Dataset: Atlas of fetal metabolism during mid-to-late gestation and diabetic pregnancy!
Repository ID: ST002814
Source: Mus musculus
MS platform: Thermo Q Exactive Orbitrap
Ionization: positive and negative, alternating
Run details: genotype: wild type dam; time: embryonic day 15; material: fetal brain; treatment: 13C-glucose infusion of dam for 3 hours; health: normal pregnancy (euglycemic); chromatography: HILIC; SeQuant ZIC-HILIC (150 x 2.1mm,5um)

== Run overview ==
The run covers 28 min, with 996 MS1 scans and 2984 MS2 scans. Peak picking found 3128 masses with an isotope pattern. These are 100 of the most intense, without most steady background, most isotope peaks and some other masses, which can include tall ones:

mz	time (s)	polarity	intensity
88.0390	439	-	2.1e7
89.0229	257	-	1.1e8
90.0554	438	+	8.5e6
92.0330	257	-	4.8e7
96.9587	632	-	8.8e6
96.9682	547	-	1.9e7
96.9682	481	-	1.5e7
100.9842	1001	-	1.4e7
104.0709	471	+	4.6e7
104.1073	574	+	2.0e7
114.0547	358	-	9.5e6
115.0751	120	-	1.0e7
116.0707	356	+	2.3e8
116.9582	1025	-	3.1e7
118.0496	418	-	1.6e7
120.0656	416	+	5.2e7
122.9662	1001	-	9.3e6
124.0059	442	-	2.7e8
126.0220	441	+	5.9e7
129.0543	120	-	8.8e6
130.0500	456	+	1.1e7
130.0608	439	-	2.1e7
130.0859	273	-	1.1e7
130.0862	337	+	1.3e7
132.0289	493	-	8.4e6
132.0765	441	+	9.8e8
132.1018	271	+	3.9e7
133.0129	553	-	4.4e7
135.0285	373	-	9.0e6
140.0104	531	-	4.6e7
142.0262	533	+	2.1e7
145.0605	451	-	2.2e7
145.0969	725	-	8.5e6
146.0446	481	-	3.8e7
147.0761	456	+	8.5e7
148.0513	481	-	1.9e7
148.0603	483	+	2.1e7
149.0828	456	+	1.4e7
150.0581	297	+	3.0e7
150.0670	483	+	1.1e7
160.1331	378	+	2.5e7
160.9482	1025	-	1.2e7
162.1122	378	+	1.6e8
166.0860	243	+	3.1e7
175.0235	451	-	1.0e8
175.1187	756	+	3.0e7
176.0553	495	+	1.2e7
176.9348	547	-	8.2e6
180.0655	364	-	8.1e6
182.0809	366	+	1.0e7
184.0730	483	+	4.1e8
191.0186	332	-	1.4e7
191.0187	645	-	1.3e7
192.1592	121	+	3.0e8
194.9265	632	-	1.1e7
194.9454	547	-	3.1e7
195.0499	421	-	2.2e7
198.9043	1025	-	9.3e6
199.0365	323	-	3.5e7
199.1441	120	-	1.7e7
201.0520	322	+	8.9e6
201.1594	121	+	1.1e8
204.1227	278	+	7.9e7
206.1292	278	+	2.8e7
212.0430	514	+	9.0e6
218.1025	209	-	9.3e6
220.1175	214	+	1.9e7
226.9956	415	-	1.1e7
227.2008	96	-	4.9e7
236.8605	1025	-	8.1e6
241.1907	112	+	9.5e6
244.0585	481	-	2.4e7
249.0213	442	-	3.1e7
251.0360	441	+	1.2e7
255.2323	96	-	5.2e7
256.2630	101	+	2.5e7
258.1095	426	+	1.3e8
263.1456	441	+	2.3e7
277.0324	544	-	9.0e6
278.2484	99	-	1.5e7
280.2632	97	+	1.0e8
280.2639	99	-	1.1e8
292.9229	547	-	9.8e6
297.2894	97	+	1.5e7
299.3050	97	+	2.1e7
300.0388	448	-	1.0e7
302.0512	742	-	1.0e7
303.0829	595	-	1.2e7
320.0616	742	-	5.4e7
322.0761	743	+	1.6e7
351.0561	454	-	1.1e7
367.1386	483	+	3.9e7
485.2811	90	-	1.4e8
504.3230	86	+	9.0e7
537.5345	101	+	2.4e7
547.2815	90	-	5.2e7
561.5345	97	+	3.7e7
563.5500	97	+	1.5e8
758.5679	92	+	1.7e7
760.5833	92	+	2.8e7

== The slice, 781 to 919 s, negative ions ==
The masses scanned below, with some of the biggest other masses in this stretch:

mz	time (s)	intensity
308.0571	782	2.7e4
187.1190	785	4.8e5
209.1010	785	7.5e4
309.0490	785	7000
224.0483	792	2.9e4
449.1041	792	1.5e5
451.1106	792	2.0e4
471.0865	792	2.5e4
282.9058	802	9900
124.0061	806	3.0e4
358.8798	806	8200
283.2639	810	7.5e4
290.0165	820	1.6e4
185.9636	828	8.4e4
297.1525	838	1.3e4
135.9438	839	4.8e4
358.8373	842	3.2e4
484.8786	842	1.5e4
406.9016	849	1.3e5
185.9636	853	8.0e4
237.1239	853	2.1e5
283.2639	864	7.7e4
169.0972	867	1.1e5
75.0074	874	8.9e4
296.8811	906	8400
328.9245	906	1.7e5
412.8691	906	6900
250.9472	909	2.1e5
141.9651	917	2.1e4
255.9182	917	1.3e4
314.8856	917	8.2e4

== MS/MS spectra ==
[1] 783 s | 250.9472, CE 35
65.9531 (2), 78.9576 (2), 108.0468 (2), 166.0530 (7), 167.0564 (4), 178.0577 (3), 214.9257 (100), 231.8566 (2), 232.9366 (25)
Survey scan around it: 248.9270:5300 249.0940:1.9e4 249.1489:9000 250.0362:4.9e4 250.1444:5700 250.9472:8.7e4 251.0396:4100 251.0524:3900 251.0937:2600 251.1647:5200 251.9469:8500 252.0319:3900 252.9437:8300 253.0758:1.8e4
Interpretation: Reads as inorganic or metal-containing ion.

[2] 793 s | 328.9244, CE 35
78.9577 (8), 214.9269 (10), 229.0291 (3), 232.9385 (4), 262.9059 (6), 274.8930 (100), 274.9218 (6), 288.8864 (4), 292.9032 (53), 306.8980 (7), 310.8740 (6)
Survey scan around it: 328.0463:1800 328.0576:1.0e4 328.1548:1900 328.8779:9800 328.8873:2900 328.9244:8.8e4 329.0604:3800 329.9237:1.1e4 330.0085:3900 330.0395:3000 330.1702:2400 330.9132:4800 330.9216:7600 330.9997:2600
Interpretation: Reads as inorganic or metal-containing ion.

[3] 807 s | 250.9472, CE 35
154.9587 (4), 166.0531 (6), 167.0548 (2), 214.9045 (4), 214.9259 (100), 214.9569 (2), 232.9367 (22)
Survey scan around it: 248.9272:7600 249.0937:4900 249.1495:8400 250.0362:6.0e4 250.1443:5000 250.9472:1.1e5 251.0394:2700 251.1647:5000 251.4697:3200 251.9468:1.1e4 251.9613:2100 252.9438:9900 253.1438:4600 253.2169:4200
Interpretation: Reads as inorganic or metal-containing ion.

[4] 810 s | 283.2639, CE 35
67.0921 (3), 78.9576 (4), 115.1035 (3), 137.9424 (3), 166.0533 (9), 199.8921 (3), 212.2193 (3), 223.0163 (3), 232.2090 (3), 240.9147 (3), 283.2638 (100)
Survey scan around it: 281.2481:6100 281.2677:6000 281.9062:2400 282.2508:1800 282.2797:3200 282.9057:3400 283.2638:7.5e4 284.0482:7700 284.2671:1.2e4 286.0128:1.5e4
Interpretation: Ion formula probably C18H35O2-.

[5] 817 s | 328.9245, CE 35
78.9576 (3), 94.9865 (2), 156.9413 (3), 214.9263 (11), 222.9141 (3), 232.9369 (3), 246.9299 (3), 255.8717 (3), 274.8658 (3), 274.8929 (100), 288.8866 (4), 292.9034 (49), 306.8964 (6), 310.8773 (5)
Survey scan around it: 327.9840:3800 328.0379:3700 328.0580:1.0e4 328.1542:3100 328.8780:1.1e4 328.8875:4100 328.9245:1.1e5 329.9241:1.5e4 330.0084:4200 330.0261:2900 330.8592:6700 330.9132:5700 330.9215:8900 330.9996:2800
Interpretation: Reads as inorganic or metal-containing ion.

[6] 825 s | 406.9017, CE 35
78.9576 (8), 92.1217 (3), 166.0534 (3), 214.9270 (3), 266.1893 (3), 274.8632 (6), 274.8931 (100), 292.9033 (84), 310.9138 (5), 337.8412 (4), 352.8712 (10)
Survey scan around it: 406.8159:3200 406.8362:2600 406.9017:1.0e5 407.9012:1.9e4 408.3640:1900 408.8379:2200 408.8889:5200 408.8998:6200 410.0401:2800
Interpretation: Reads as inorganic or metal-containing ion.

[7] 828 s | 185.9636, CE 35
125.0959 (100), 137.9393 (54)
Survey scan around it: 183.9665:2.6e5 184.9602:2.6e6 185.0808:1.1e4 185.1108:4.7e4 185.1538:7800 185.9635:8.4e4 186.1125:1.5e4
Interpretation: Reads as inorganic or metal-containing ion. This scan alone may not settle the call.

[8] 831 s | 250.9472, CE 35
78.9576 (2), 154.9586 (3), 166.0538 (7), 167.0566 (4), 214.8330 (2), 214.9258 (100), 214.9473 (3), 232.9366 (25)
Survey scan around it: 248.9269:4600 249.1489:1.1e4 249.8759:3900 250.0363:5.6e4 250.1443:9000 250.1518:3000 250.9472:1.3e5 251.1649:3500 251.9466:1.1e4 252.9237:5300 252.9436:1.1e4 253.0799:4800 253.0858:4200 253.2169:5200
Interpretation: Reads as inorganic or metal-containing ion.

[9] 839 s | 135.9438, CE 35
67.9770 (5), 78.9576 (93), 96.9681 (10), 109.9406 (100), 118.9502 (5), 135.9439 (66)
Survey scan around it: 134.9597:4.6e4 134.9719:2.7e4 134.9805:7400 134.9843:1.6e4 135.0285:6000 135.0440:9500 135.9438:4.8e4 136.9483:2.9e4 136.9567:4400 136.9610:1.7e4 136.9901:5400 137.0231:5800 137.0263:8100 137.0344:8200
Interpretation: Reads as inorganic or metal-containing ion.

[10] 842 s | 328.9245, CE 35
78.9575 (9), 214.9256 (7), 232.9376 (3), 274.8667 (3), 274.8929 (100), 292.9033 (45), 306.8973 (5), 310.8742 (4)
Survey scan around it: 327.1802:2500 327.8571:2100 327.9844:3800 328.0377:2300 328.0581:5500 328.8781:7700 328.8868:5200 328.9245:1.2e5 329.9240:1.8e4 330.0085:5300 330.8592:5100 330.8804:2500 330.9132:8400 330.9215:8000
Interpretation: Reads as inorganic or metal-containing ion.

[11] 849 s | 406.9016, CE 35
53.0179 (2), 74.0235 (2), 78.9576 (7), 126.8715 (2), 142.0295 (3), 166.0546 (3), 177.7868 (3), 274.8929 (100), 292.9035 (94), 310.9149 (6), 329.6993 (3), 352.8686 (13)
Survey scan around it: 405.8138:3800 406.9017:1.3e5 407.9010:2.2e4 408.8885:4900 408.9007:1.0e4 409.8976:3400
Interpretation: Reads as inorganic or metal-containing ion.

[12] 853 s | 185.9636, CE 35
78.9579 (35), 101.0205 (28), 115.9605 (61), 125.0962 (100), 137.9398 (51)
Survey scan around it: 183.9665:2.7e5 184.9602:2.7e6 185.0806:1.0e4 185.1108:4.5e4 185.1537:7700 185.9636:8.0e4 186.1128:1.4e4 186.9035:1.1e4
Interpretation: Reads as inorganic or metal-containing ion.

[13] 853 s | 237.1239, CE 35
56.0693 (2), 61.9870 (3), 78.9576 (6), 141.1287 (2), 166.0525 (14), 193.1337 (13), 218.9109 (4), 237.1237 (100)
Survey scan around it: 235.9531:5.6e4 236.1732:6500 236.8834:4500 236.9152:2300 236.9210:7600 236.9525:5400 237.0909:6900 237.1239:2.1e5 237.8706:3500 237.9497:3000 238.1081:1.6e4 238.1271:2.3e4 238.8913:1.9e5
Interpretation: Ion formula probably C12H17N2O3-. This scan alone may not settle the call.

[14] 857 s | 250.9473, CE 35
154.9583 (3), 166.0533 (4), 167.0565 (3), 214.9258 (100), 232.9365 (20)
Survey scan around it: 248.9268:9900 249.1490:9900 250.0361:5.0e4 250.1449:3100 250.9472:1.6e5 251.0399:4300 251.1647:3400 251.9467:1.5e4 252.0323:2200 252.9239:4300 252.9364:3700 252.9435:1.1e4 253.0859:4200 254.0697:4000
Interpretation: Reads as inorganic or metal-containing ion.

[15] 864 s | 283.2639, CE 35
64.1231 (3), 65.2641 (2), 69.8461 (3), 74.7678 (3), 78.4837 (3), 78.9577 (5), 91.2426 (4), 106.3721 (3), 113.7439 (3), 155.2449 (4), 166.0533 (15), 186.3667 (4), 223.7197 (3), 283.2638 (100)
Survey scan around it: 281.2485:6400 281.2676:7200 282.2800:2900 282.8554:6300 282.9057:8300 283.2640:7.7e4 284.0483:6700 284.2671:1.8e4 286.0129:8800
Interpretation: Ion formula probably C18H35O2-.

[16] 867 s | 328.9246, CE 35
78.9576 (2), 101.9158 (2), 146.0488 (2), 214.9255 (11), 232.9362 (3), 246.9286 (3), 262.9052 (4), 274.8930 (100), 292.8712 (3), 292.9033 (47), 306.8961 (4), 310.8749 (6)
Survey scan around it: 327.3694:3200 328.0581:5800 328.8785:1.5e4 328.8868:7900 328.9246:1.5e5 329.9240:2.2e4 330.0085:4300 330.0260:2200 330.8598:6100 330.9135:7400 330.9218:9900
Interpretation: Reads as inorganic or metal-containing ion.

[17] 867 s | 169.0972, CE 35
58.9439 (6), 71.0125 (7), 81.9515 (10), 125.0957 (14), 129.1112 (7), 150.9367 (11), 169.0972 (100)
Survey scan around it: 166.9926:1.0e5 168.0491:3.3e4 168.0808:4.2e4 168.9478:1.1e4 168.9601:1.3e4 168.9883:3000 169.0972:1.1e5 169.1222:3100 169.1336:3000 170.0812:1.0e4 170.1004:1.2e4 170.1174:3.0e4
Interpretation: Ion formula probably C8H13N2O2-. This spectrum alone may not be enough to confirm it.

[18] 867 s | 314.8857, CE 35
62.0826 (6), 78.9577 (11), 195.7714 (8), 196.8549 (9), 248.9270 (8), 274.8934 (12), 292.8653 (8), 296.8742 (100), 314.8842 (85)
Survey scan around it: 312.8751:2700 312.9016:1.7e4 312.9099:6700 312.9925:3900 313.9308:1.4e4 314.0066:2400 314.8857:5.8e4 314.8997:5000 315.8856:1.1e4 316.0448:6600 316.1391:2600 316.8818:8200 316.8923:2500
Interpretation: Reads as inorganic or metal-containing ion. This scan alone may not settle the call.

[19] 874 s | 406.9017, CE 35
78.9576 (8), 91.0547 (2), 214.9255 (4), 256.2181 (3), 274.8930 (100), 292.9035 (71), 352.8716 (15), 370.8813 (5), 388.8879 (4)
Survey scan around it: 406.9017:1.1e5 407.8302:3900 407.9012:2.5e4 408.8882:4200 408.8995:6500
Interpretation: Reads as inorganic or metal-containing ion.

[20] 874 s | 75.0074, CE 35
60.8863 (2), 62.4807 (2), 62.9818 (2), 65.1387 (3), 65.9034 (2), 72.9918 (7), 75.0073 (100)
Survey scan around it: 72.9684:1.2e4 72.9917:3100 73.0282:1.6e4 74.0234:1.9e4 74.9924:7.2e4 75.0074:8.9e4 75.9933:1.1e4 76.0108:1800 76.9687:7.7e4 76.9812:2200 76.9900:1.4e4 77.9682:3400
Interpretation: Reads as inorganic or metal-containing ion.

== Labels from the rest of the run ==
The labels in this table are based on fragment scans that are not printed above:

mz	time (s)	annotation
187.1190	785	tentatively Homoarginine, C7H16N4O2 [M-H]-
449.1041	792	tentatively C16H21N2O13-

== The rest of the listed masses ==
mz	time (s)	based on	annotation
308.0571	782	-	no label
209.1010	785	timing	probably [M+Na-2H]- of the molecule that gives 187.1190 (tentatively Homoarginine)
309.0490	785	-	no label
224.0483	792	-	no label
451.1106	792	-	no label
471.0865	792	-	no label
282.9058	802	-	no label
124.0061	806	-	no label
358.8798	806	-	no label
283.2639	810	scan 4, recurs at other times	tentatively C18H35O2- (perhaps background, or a peak's tail)
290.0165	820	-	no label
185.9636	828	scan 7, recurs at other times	probably an inorganic or metal-containing ion (perhaps background, or a peak's tail)
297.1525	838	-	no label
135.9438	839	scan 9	probably an inorganic or metal-containing ion
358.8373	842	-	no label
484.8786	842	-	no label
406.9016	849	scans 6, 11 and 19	probably an inorganic or metal-containing ion
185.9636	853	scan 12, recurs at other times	probably an inorganic or metal-containing ion (perhaps background, or a peak's tail)
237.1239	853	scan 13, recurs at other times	tentatively C12H17N2O3- (perhaps background, or a peak's tail)
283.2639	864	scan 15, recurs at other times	tentatively C18H35O2- (perhaps background, or a peak's tail)
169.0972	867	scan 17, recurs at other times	tentatively C8H13N2O2- (perhaps background, or a peak's tail)
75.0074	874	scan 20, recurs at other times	probably an inorganic or metal-containing ion (perhaps background, or a peak's tail)
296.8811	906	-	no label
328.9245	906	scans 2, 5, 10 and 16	probably an inorganic or metal-containing ion
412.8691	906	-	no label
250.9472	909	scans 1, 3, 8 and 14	probably an inorganic or metal-containing ion
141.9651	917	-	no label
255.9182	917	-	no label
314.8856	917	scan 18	probably an inorganic or metal-containing ion

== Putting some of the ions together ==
- At 785 s, 2 masses probably come from one molecule, tentatively Homoarginine (C7H16N4O2): 187.1190 [M-H]- and 209.1010 [M+Na-2H]-.